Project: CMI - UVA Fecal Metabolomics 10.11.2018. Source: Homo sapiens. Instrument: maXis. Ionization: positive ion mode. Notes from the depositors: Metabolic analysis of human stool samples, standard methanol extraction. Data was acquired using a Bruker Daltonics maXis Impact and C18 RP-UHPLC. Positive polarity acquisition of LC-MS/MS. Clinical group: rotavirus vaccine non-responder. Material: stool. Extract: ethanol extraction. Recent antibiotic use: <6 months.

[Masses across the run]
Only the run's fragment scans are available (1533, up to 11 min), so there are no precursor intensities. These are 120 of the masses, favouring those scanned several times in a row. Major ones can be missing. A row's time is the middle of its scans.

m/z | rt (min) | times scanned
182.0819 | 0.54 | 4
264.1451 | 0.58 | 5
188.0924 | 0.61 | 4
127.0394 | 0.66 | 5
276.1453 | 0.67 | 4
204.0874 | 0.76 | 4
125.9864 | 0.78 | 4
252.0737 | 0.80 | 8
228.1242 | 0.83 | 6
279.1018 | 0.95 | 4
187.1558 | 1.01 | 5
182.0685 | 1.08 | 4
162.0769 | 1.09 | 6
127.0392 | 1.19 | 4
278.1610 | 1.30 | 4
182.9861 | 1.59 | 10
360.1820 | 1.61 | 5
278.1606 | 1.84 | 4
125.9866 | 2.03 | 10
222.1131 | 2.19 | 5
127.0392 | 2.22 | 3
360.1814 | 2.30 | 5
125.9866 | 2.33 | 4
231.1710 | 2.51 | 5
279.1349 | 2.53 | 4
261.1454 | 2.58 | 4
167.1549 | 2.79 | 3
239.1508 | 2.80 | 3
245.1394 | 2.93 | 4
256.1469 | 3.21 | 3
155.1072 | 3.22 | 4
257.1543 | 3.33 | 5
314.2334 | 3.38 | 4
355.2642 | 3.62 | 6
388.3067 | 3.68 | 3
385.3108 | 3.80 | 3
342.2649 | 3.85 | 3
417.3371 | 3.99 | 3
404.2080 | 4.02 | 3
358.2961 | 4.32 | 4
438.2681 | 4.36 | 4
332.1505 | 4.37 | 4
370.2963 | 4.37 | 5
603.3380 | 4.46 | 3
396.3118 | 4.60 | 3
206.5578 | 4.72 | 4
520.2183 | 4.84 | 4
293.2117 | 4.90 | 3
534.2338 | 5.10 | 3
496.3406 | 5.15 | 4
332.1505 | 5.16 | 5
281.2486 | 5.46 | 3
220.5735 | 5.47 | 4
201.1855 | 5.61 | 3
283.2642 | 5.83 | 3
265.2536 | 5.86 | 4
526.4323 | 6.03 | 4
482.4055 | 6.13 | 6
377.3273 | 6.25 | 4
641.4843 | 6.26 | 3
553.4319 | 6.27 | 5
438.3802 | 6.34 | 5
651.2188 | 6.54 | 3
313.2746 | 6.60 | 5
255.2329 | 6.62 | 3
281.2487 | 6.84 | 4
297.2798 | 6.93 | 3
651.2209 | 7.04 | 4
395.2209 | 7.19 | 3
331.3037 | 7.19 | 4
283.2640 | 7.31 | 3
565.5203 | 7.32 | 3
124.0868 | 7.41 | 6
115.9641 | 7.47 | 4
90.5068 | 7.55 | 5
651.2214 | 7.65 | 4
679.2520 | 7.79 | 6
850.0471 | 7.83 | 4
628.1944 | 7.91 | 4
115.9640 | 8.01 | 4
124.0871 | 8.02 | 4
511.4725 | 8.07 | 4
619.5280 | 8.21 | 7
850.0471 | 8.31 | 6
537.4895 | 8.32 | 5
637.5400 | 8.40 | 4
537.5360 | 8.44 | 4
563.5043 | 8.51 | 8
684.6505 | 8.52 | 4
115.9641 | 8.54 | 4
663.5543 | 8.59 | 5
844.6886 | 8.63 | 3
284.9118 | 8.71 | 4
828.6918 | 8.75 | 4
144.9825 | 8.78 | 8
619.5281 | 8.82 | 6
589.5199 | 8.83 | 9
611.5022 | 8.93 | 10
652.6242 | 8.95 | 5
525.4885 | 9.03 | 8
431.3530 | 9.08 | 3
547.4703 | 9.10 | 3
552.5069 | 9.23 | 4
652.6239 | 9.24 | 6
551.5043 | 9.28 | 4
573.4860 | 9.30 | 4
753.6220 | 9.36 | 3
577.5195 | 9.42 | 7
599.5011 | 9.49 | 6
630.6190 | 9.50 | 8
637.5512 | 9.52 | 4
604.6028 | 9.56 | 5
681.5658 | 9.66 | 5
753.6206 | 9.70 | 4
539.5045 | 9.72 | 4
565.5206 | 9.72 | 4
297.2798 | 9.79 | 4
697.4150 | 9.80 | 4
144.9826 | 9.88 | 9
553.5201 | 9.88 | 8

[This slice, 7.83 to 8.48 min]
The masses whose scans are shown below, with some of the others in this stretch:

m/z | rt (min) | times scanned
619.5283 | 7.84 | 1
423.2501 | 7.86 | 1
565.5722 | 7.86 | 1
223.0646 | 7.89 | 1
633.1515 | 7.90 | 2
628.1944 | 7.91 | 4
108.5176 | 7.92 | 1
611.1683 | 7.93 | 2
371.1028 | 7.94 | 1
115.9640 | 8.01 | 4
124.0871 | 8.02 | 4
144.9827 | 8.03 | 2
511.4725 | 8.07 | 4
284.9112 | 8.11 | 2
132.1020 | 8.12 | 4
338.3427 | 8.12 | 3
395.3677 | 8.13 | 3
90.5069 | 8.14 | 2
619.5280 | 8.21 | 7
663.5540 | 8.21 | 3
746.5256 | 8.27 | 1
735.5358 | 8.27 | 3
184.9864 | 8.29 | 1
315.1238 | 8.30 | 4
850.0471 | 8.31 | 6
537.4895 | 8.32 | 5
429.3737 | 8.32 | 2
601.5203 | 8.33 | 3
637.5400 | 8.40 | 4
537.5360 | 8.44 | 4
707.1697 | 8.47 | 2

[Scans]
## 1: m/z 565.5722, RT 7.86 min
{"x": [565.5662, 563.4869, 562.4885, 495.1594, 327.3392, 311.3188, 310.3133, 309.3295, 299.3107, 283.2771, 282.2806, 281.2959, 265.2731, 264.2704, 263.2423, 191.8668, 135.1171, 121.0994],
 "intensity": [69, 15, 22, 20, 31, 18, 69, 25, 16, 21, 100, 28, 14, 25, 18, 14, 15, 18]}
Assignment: Fragments with one fitting formula: 135.1171 C10H15+. No formula scored well. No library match.

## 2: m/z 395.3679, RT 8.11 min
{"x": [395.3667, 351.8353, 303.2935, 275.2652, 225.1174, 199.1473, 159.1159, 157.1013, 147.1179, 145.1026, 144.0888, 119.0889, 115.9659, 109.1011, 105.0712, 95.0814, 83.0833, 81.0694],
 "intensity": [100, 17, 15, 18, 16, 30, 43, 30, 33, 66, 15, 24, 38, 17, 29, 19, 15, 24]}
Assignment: Best ion formula, uncertain: C29H47+. This scan alone may not settle the call. Much of the strong signal is not assigned to this ion.

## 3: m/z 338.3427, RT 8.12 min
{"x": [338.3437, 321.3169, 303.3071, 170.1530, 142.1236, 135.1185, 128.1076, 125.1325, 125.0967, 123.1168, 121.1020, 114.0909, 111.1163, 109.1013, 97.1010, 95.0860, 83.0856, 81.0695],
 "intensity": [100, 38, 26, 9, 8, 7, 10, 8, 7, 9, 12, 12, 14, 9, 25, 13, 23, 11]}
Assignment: A weak lead: FA 22:1 amide, C22H43NO, [M+H]+.
Fragment ions: 338.3437: C22H44NO+ (precursor); 321.3169: C22H41O+ (NH3 lost); 142.1236: C8H16NO+; 128.1076: C7H14NO+; 125.1325: C9H17+; 125.0967: C8H13O+; 123.1168: C9H15+; 121.1020: C9H13+; 114.0909: C6H12NO+; 111.1163: C8H15+; 109.1013: C8H13+; 97.1010: C7H13+; 95.0860: C7H11+; 83.0856: C6H11+; 81.0695: C6H9+

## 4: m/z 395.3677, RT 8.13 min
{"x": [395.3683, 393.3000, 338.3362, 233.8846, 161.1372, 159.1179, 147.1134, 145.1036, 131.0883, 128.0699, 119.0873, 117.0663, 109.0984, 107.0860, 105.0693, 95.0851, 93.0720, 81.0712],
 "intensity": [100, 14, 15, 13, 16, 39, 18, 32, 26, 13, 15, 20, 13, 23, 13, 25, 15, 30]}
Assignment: Best ion formula, uncertain: C29H47+. Much of the strong signal is not assigned to this ion.

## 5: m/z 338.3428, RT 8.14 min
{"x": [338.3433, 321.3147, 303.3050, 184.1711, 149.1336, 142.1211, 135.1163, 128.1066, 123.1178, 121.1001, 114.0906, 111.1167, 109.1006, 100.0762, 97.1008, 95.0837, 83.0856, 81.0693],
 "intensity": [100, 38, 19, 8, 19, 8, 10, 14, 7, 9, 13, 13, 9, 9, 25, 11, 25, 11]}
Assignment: Ion C22H44NO+, likely [M+H]+ of C22H43NO; structure open. Likely class: Fatty Acyls.
Fragment ions: 338.3433: C22H44NO+ (precursor); 321.3147: C22H41O+ (NH3 lost); 303.3050: C22H39+ (H2O + NH3 lost); 149.1336: C11H17+; 135.1163: C10H15+; 128.1066: C7H14NO+; 123.1178: C9H15+; 114.0906: C6H12NO+; 111.1167: C8H15+; 109.1006: C8H13+; 100.0762: C5H10NO+; 97.1008: C7H13+; 83.0856: C6H11+; 81.0693: C6H9+

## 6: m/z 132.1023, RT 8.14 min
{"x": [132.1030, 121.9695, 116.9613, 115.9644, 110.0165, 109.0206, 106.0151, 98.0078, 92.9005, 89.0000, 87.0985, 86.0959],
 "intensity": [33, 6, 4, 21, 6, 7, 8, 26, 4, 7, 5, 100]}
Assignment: Tentatively Leucine, CC(C)CC(N)C(=O)O or a related isomer (C6H13NO2, [M+H]+).
Fragment ions: 132.1030: C6H14NO2+ (precursor); 86.0959: C5H12N+ (CH2O2 lost)

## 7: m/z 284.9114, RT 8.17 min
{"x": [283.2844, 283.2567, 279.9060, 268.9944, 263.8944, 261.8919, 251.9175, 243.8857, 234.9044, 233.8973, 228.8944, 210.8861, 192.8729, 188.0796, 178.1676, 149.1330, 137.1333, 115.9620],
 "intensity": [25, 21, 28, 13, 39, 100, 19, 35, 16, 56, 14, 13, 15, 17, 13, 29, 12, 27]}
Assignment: Likely inorganic or metal-containing ion.

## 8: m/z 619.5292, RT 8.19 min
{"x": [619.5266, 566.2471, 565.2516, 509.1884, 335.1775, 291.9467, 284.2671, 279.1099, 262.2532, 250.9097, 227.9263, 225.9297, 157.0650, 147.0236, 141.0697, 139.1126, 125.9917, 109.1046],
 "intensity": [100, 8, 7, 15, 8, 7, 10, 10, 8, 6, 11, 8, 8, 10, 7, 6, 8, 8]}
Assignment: Fragments with one fitting formula: 141.0697 C11H9+, 139.1126 C9H15O+. No formula scored well. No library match.

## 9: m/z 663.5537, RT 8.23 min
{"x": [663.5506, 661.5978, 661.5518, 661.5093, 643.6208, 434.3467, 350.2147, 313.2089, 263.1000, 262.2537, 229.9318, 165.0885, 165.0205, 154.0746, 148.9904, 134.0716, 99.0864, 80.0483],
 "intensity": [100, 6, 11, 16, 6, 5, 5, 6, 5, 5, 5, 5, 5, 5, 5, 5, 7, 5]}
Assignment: Fragments with one fitting formula: 134.0716 C7H8N3+. No formula scored well. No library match.

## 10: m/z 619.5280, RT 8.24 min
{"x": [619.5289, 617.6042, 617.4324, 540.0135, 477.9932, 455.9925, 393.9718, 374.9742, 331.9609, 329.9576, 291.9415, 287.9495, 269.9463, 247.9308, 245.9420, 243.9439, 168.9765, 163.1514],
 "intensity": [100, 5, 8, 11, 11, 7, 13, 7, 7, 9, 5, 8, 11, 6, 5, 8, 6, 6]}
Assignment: Best ion formula, uncertain: C43H71S+.

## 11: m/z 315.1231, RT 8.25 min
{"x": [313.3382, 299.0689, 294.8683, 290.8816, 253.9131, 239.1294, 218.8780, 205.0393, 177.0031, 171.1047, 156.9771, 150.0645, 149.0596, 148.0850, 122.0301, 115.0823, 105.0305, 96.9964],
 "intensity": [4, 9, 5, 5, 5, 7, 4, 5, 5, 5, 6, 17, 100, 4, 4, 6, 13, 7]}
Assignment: Likely Diethylene glycol dibenzoate, O=C(OCCOCCOC(=O)c1ccccc1)c1ccccc1 (C18H18O5, [M+H]+). This scan alone may not settle the call.
Ranked candidates for C18H18O5 [M+H]+: Diethylene glycol dibenzoate, O=C(OCCOCCOC(=O)c1ccccc1)c1ccccc1, p=87%; something else, p=13%
Fragment ions: 149.0596: C9H9O2+

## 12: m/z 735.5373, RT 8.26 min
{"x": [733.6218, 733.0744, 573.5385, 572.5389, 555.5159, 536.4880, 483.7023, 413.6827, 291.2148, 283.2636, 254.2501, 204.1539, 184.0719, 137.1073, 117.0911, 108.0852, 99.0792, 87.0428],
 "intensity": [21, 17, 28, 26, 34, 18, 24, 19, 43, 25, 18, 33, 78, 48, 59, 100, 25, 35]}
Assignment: Fragments with one fitting formula: 137.1073 C8H13N2+. No formula scored well. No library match.

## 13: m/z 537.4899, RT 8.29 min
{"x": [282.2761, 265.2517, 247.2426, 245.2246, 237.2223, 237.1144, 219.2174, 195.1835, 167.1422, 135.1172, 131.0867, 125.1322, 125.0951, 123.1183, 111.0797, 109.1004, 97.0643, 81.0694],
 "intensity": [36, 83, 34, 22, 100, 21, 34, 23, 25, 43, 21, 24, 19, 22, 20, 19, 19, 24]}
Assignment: Best ion formula, uncertain: C34H65O4+.

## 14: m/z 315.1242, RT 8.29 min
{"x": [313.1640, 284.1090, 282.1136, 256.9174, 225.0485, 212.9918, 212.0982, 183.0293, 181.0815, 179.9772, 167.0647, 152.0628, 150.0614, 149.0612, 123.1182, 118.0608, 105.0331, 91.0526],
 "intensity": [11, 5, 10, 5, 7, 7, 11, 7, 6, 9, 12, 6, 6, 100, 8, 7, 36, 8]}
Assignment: Best ion formula, uncertain: C18H19O5+. Much of the strong signal is not assigned to this ion.

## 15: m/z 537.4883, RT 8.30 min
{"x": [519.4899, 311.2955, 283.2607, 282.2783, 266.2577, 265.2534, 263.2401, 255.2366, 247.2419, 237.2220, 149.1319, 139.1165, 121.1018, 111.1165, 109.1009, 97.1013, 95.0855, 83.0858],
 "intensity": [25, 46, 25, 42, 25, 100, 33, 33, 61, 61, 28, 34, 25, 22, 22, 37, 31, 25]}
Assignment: Ion formula C34H65O4+; adduct and structure open.

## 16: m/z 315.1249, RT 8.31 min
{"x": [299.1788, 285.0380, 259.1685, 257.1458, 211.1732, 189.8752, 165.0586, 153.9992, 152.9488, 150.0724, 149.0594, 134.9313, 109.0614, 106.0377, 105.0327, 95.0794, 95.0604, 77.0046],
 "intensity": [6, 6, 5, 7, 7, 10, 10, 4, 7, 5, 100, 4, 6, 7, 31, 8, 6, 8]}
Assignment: Tentatively Diethylene glycol dibenzoate, O=C(OCCOCCOC(=O)c1ccccc1)c1ccccc1 or a related isomer (C18H18O5, [M+H]+). This scan alone may not settle the call.
Ranked candidates for C18H18O5 [M+H]+: Diethylene glycol dibenzoate, O=C(OCCOCCOC(=O)c1ccccc1)c1ccccc1, p=47%; 2-[2-(2-benzoyloxyethoxy)ethyl]benzoic acid, O=C(OCCOCCc1ccccc1C(=O)O)c1ccccc1, p=7%; something else, p=46%
Fragment ions: 149.0594: C9H9O2+; 105.0327: C7H5O+

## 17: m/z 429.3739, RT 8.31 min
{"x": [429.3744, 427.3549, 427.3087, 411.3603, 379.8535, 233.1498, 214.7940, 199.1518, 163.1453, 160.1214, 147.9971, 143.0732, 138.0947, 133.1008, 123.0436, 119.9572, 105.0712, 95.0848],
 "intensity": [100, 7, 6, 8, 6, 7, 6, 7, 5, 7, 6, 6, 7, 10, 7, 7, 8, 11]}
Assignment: Best ion formula, uncertain: C29H49O2+.

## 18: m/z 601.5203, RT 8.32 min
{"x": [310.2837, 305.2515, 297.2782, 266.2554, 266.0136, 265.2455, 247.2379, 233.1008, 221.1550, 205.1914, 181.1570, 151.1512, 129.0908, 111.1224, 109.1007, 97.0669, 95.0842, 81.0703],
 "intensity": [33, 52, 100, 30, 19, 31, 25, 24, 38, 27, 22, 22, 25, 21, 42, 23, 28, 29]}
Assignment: Best ion formula, uncertain: C39H69O4+.

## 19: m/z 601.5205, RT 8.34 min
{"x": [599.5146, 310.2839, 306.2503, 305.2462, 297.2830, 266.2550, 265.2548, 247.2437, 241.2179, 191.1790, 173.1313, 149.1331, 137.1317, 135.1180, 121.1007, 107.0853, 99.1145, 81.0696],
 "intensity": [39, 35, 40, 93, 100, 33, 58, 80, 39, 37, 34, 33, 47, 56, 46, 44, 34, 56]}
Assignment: Best ion formula, uncertain: C39H69O4+. This scan alone may not settle the call.

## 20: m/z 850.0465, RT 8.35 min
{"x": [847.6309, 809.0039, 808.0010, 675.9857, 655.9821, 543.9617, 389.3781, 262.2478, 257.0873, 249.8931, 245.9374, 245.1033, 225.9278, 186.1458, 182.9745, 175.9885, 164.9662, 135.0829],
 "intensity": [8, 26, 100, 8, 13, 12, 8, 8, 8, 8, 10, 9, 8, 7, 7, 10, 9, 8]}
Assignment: Mass differences fit C3H6 to 808.0010. No formula scored well. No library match.

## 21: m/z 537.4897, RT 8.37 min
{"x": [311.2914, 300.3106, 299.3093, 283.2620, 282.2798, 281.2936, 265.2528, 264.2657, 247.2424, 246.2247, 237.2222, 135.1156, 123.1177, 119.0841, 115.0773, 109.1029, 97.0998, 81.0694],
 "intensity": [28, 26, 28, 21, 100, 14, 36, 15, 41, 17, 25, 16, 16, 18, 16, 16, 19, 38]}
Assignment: Best ion formula, uncertain: C34H65O4+.

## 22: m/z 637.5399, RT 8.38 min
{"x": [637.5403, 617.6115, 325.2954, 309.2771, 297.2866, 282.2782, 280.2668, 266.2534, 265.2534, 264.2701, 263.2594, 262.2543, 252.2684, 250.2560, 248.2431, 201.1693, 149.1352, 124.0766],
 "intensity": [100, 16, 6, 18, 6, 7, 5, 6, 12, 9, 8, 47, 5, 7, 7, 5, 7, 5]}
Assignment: Fragments with one fitting formula: 124.0766 C7H10NO+. No formula scored well. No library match.

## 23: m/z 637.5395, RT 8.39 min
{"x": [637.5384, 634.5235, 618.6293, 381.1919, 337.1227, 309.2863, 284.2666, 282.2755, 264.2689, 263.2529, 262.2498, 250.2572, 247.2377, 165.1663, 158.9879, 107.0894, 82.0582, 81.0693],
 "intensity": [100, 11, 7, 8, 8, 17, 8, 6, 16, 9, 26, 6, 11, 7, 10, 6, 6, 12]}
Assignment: Fragments with one fitting formula: 81.0693 C6H9+. No formula scored well. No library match.

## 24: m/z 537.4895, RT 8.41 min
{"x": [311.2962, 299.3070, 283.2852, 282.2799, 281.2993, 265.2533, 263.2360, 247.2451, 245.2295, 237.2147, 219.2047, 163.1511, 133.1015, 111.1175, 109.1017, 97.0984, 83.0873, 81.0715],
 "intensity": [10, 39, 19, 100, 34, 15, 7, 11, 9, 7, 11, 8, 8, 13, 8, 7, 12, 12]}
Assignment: Best ion formula, uncertain: C34H65O4+. Much of the strong signal is not assigned to this ion.

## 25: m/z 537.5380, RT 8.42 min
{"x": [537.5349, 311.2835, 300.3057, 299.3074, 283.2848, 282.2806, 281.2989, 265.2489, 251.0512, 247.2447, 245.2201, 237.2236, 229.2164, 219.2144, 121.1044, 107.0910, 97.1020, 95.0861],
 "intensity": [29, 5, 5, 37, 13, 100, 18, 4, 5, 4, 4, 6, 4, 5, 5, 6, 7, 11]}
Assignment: Ion C34H69N2O2+, likely [M+H]+ of C34H68N2O2; structure open. This scan alone may not settle the call.
Ranked candidates for C34H68N2O2 [M+H]+: N-[2-(hexadecanoylamino)ethyl]hexadecanamide, CCCCCCCCCCCCCCCC(=O)NCCNC(=O)CCCCCCCCCCCCCCC, p=20%; 2-hexyl-N-[2-(2-hexyldecanoylamino)ethyl]decanamide, CCCCCCCCC(CCCCCC)C(=O)NCCNC(=O)C(CCCCCC)CCCCCCCC, p=6%; something else, p=74%
Fragment ions: 537.5349: C34H69N2O2+ (precursor); 299.3074: C18H39N2O+; 282.2806: C18H36NO+; 229.2164: C14H29O2+; 97.1020: C7H13+; 95.0861: C7H11+

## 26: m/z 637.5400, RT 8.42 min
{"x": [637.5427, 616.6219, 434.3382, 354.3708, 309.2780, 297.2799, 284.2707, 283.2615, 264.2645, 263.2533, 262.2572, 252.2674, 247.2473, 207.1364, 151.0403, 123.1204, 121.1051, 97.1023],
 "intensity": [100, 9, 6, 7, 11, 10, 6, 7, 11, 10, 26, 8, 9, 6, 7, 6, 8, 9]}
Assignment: Best ion formula, uncertain: C39H73O6+.

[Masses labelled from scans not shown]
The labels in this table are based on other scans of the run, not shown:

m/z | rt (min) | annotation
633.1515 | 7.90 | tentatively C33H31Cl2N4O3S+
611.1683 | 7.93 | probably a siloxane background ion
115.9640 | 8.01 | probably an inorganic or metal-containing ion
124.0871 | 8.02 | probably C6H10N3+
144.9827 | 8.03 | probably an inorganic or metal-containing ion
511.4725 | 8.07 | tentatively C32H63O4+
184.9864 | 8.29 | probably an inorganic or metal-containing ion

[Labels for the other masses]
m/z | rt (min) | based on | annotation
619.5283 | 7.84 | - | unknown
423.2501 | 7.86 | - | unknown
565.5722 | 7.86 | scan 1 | unknown
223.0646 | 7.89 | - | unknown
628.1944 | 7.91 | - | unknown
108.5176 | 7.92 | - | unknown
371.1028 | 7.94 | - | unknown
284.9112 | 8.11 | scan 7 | probably an inorganic or metal-containing ion
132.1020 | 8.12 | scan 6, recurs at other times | tentatively Leucine or an isomer, C6H13NO2 [M+H]+ (perhaps background, or a peak's tail)
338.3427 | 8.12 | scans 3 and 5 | tentatively FA 22:1 amide, C22H43NO [M+H]+, usually a lab contaminant
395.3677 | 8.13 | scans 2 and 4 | tentatively C29H47+ (the spectrum may be mixed)
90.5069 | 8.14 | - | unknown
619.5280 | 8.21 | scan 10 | tentatively C43H71S+
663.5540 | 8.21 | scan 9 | unknown
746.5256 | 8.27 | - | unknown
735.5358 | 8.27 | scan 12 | unknown
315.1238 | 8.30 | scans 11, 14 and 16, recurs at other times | likely Diethylene glycol dibenzoate, C18H18O5 [M+H]+, usually a lab contaminant (perhaps background, or a peak's tail)
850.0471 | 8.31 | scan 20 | unknown
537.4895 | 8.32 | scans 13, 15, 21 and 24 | tentatively C34H65O4+
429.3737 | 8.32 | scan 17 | tentatively C29H49O2+
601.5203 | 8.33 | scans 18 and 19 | tentatively C39H69O4+
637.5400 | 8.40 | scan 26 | tentatively C39H73O6+
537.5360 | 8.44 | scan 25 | probably C34H68N2O2 [M+H]+
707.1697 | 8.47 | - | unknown